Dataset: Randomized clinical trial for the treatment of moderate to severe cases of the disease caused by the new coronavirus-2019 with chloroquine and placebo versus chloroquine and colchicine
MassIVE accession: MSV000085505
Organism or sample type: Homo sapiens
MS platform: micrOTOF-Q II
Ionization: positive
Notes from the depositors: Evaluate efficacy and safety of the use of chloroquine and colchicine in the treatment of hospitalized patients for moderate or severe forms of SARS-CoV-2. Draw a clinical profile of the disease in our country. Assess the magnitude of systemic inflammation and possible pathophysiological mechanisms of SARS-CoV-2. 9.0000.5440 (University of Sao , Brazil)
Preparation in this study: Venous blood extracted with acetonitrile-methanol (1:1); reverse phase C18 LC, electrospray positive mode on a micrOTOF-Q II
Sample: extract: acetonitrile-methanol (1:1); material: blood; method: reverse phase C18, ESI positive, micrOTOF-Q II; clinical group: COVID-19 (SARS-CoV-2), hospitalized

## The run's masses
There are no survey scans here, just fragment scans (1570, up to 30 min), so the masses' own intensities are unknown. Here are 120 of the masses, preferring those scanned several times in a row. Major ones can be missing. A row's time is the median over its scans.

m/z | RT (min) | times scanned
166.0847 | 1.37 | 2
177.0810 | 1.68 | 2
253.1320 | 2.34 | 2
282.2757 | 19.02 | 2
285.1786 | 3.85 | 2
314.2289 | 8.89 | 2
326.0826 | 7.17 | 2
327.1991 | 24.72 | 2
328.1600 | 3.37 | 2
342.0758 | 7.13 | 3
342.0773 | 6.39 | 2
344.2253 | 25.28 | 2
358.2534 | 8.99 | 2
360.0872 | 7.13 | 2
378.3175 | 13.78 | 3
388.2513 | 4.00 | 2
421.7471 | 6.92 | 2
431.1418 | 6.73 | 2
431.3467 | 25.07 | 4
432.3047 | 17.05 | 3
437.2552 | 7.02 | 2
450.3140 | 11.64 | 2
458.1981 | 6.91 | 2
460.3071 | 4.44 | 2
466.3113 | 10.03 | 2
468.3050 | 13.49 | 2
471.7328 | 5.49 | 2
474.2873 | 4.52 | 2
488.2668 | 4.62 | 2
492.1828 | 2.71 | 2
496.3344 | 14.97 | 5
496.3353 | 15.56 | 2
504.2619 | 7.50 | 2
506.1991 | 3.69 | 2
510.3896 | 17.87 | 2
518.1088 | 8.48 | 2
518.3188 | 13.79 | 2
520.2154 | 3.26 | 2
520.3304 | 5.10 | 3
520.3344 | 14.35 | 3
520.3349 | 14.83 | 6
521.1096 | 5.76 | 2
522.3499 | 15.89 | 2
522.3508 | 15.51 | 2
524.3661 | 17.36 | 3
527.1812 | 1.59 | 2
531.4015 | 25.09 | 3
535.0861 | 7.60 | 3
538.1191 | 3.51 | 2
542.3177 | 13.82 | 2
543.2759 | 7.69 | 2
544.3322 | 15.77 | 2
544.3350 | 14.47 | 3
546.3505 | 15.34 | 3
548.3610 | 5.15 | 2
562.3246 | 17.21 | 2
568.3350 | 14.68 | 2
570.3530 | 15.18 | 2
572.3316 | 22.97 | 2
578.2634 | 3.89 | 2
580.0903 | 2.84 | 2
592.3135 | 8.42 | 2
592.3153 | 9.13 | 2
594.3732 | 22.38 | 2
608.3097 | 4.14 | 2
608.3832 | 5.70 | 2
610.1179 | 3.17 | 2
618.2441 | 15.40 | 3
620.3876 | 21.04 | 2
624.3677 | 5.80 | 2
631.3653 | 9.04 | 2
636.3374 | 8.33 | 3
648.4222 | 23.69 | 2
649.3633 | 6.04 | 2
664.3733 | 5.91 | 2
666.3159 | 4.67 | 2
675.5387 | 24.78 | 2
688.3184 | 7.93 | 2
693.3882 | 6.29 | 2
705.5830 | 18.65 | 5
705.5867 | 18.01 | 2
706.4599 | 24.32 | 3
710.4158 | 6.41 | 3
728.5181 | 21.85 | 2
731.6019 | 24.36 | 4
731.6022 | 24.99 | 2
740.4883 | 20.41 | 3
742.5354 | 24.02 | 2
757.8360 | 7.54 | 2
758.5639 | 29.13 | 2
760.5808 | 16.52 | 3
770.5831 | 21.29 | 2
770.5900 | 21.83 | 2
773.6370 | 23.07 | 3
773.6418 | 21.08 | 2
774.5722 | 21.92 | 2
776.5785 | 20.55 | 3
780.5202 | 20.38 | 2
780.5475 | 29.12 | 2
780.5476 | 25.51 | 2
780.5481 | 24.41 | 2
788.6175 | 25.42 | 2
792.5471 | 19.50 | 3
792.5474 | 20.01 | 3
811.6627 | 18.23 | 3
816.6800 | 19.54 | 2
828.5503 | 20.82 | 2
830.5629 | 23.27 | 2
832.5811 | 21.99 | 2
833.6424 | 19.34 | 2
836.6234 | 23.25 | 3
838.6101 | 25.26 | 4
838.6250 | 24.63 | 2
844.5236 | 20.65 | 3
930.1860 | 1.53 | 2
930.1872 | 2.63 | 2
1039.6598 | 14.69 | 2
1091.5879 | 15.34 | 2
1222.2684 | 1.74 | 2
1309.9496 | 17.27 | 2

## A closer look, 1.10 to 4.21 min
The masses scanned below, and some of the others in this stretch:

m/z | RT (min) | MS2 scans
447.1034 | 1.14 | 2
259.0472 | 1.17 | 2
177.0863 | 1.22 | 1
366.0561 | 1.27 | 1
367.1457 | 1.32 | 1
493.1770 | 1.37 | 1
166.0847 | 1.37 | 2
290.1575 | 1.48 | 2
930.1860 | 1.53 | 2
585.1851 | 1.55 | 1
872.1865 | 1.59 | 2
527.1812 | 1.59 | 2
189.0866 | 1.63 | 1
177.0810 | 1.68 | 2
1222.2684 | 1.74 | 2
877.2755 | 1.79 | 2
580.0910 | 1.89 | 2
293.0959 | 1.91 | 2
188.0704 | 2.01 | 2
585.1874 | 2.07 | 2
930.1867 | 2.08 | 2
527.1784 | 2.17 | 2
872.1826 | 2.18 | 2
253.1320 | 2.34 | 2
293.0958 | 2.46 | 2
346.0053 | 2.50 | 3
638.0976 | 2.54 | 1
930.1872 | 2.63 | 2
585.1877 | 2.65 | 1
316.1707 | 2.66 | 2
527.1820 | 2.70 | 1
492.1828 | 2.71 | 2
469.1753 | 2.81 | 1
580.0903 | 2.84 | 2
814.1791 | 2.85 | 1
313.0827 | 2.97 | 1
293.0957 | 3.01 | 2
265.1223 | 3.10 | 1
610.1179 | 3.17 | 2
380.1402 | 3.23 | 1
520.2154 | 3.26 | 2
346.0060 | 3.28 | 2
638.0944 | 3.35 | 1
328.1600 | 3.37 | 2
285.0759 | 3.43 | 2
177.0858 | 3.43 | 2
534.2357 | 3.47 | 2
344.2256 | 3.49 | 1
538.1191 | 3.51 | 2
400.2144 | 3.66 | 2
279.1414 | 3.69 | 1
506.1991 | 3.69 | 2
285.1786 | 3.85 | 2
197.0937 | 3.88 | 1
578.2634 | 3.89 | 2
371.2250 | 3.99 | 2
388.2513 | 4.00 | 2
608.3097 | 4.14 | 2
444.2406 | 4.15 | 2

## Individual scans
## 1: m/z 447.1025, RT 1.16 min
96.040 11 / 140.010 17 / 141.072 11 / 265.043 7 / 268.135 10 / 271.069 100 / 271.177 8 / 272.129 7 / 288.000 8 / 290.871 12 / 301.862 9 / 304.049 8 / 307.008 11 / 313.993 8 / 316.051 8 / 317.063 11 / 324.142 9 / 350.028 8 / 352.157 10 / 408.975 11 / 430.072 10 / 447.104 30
Losses from the precursor: C6H8O6 to 271.069. Ranked ion formulas (unconfirmed): C21H23N2O5S2+, score 0.42.

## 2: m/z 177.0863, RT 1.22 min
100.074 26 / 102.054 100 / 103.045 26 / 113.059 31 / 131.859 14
Best ion formula, uncertain: C6H13N2O4+. Confidence 0.68. Class: Carboxylic acids and derivatives.
Peak formulas, by exact mass:
100.074 C5H10NO+ (CH3NO3 lost)
102.054 C4H8NO2+ (C2H5NO2 lost)
Ranked candidates for C6H12N2O4 [M+H]+:
Ethylenediaminediacetic acid, O=C(O)CNCCNCC(=O)O (30%)
other (70%)

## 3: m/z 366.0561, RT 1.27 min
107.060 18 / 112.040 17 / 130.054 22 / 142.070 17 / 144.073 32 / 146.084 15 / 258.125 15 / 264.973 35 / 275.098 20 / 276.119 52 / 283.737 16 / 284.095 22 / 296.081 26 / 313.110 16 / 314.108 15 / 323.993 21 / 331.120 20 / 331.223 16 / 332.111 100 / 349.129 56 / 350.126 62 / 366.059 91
Small ions: 112.040 C5H6NO2+.

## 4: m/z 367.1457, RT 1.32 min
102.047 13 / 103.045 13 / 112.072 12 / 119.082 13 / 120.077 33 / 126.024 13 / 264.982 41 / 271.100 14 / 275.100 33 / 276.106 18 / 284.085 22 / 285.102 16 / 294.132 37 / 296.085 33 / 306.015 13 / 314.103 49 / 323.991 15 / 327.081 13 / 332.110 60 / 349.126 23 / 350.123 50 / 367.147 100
Losses from the precursor: H2O + NH3 to 332.110.

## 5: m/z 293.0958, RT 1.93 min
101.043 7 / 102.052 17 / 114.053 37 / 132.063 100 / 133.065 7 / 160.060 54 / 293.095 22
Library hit: EDTA; C10H16N2O8; [M+H]+; O=C(O)CN(CCN(CC(=O)O)CC(=O)O)CC(=O)O.
Peak formulas, by exact mass:
114.053 C5H8NO2+ (C5H9NO6 lost)
160.060 C6H10NO4+ (C4H7NO4 lost)
293.095 C10H17N2O8+ precursor

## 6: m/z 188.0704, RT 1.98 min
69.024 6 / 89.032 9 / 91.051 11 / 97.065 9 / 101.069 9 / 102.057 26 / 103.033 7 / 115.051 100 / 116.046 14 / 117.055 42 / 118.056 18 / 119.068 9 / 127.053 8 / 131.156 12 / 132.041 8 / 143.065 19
The ion is C11H10NO2+. Much of the strong signal is not assigned to this ion.

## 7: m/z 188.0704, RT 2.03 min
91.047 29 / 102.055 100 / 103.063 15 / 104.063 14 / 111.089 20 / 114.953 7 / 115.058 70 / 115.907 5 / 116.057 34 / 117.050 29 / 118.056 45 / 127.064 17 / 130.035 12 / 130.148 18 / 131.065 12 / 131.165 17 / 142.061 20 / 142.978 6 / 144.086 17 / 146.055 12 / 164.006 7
Best ion formula, uncertain: C11H10NO2+. Much of the strong signal is not assigned to this ion.

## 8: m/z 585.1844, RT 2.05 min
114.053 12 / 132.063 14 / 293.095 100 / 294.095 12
The ion is C20H33N4O16+. Confidence 0.98. Class: Carboxylic acids and derivatives.

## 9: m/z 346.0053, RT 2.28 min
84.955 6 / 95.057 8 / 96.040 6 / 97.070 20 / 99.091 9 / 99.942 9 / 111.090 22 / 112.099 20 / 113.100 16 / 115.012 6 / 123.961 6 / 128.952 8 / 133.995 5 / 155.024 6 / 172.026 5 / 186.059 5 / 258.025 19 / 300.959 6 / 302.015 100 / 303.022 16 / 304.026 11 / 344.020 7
Losses from the precursor: CO2 to 302.015. Small ions: 99.091 C5H11N2+.

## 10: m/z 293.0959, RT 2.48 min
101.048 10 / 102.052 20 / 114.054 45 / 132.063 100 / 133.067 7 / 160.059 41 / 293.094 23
The ion is C10H17N2O8+. A better scan would help confirm this.

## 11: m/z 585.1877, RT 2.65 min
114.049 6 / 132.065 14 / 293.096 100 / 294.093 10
Tentatively EDTA, O=C(O)CN(CCN(CC(=O)O)CC(=O)O)CC(=O)O (C10H16N2O8, [2M+H]+). This ion alone may not settle the call. Confidence 0.69.
Peak formulas, by exact mass:
132.065 C5H10NO3+
294.093 C9H16N3O8+

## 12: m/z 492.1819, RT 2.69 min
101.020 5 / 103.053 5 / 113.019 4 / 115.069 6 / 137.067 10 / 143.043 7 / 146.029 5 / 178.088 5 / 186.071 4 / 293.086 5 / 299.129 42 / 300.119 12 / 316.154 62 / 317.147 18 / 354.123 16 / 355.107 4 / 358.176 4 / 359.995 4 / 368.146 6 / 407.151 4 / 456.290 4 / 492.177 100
Losses from the precursor: C6H8O6 to 316.154. Small ions: 143.043 C5H7N2O3+.

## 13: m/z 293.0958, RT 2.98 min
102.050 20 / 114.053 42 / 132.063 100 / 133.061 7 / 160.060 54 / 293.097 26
[M+H]+ of C10H16N2O8, probably EDTA, O=C(O)CN(CCN(CC(=O)O)CC(=O)O)CC(=O)O.

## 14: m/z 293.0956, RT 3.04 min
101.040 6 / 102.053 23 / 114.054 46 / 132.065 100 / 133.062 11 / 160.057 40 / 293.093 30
EDTA, O=C(O)CN(CCN(CC(=O)O)CC(=O)O)CC(=O)O; C10H16N2O8, [M+H]+. No standard was run. Confidence 0.94. Class: Carboxylic acids and derivatives.
Peak formulas, by exact mass:
114.054 C5H8NO2+ (C5H9NO6 lost)
132.065 C5H10NO3+ (C5H7NO5 lost)
133.062 C4H9N2O3+ (C6H8O5 lost)
Ranked candidates for C10H16N2O8 [M+H]+:
EDTA, O=C(O)CN(CCN(CC(=O)O)CC(=O)O)CC(=O)O (94%)
other (6%)

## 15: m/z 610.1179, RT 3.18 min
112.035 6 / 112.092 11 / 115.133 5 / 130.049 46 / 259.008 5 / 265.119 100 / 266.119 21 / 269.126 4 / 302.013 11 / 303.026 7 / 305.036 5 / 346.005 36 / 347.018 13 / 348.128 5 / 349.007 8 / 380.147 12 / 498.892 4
Ranked ion formulas (unconfirmed): C26H28NO14S+, score 0.27.

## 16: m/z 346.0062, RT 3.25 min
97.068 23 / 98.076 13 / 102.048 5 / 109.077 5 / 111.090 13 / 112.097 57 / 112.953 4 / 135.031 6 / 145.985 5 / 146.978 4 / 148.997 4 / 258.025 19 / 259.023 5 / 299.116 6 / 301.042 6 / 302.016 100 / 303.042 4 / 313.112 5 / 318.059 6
Losses from the precursor: CO2 to 302.016. Small ions: 109.077 C6H9N2+.

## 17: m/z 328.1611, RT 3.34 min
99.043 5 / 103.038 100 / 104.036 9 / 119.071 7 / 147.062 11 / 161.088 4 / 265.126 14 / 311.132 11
Losses from the precursor: NH3 to 311.132. Small ions: 103.038 C4H7O3+.

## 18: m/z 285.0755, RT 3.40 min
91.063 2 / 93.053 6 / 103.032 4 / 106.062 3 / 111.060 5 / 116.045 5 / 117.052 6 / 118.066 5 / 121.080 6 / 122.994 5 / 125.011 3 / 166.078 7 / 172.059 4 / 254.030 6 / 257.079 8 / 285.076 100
Losses from the precursor: CO to 257.079. Small ions: 93.053 C3H9O3+.

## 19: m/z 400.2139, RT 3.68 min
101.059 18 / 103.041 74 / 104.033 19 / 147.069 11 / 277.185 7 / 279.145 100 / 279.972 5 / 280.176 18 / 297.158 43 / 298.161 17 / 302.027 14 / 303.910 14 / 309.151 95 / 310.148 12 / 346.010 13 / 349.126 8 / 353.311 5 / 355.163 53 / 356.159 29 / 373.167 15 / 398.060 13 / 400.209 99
Losses from the precursor: C3H9NO2 to 309.151. Small ions: 104.033 C3H6NO3+.

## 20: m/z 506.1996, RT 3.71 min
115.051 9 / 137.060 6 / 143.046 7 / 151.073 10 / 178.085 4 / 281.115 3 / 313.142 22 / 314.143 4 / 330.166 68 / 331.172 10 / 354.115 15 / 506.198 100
C25H32NO10+; most likely C25H31NO10 as [M+H]+. No structure assigned. Confidence 0.89. Class: Isoquinolines and derivatives.
Peak formulas, by exact mass:
137.060 C8H9O2+
178.085 C10H12NO2+
281.115 C18H17O3+
313.142 C19H21O4+ (C6H11NO6 lost)
354.115 C16H20NO8+ (C9H12O2 lost)
506.198 C25H32NO10+ precursor

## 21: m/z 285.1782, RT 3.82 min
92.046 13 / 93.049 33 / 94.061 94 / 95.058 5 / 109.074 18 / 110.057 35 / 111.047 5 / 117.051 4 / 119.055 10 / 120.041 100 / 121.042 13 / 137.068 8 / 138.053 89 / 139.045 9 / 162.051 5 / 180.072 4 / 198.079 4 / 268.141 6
Oseltamivir carboxylate, CCC(CC)OC1C=C(C(=O)O)CC(N)C1NC(C)=O or a close isomer (C14H24N2O4, [M+H]+). Confidence 0.98. Class: Carboxylic acids and derivatives.
Peak formulas, by exact mass:
138.053 C7H8NO2+ (C7H17NO2 lost)

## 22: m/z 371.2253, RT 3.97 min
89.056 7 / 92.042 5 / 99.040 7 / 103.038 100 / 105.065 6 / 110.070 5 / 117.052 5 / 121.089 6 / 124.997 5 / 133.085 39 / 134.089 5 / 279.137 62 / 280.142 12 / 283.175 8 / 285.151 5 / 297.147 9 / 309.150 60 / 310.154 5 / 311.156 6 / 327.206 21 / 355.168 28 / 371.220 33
The ion is C16H35O9+. A better scan would help confirm this. Much of the strong signal is not assigned to this ion.

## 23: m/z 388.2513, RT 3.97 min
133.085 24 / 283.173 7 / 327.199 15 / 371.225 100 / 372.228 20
[M+NH4]+ of C16H34O9, probably Octaethylene glycol, OCCOCCOCCOCCOCCOCCOCCOCCO. Confidence 0.88. Class: Organooxygen compounds.
Peak formulas, by exact mass:
133.085 C6H13O3+
283.173 C12H27O7+ (C4H11NO2 lost)
327.199 C14H31O8+ (C2H7NO lost)
371.225 C16H35O9+ (NH3 lost)
Ranked candidates for C16H34O9 [M+NH4]+:
Octaethylene glycol, OCCOCCOCCOCCOCCOCCOCCOCCO (88%)
other (12%)

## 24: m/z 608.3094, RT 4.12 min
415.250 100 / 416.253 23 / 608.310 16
C24H50NO16+; most likely C24H46O16 as [M+NH4]+. No structure assigned. Confidence 0.95.
Peak formulas, by exact mass:
415.250 C18H39O10+ (C6H11NO6 lost)
608.310 C24H50NO16+ precursor
Ranked candidates for C24H46O16 [M+NH4]+:
O=C(O)C1OC(OCCOCCOCCOCCOCCOCCOCCOCCOCCO)C(O)C(O)C1O (in silico) (19%)
other (81%)

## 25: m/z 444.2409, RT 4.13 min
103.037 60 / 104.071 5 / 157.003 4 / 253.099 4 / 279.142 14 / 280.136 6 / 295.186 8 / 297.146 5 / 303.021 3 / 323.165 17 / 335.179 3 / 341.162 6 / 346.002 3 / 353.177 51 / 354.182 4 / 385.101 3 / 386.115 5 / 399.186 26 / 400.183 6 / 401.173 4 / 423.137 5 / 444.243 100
Losses from the precursor: C2H7N to 399.186, C3H9NO2 to 353.177. Small ions: 104.071 C4H10NO2+.

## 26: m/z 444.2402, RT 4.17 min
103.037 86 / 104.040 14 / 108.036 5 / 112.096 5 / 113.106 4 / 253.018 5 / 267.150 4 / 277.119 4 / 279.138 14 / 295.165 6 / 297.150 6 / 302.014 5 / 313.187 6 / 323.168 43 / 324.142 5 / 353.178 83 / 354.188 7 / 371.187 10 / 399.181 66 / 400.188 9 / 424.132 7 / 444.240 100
Losses from the precursor: C2H7N to 399.181, C3H9NO2 to 353.178. Small ions: 113.106 C6H13N2+, 103.037 C4H7O3+.

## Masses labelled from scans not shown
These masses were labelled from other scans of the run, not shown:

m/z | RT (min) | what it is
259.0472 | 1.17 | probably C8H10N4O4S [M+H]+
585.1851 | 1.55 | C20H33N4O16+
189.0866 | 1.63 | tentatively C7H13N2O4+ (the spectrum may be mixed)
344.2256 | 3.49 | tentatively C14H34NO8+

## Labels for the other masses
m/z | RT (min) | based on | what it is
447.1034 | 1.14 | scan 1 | unlabelled
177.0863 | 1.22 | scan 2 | tentatively C6H13N2O4+
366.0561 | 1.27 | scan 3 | unlabelled
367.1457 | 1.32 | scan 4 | unlabelled
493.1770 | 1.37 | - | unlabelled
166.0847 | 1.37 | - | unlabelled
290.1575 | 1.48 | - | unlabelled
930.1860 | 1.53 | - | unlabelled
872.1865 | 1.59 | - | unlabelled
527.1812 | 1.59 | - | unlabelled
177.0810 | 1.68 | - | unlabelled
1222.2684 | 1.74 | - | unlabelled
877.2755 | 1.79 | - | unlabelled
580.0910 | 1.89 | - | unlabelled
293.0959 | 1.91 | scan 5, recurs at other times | putatively EDTA, C10H16N2O8 [M+H]+, usually a lab contaminant (perhaps background, or a peak's tail)
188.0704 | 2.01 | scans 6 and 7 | probably C11H10NO2+ (the spectrum may be mixed)
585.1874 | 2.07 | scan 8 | C20H33N4O16+
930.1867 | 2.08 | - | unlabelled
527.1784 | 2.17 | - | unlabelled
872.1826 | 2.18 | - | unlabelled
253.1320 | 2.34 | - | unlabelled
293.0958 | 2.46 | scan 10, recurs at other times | probably C10H17N2O8+ (perhaps background, or a peak's tail)
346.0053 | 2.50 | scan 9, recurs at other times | unlabelled (perhaps background, or a peak's tail)
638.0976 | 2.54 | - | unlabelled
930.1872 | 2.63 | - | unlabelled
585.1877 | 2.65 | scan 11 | tentatively EDTA, C10H16N2O8 [2M+H]+, usually a lab contaminant
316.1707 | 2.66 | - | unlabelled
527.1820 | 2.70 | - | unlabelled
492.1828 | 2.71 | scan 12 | unlabelled
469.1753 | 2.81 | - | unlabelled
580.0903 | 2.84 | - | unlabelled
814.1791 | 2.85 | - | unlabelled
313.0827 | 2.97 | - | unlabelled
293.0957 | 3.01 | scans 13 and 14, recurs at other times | likely EDTA, C10H16N2O8 [M+H]+, usually a lab contaminant (perhaps background, or a peak's tail)
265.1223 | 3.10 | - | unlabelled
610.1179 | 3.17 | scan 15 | unlabelled
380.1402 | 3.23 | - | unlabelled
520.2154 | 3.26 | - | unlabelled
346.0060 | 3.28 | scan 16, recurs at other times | unlabelled (perhaps background, or a peak's tail)
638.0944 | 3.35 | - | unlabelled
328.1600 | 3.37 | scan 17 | unlabelled
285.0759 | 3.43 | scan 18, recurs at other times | unlabelled (perhaps background, or a peak's tail)
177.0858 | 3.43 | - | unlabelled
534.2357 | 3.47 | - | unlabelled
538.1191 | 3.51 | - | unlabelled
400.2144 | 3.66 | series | likely an ethoxylated polymer, in a series with steps of C2H4O
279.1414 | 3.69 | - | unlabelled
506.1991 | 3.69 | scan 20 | probably C25H31NO10 [M+H]+
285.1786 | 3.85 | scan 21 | Oseltamivir carboxylate or an isomer, C14H24N2O4 [M+H]+
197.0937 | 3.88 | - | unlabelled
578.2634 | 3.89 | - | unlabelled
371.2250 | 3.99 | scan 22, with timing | probably [M+H]+ of the molecule that gives 388.2513 (likely Octaethylene glycol), usually a lab contaminant
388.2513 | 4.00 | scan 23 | likely Octaethylene glycol, C16H34O9 [M+NH4]+, usually a lab contaminant
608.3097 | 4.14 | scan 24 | probably C24H46O16 [M+NH4]+
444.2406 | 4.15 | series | likely an ethoxylated polymer, in a series with steps of C2H4O

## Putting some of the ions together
- At 4.00 min, 2 masses probably come from one molecule, likely Octaethylene glycol (C16H34O9), usually a lab contaminant: 388.2513 [M+NH4]+ and 371.2250 [M+H]+.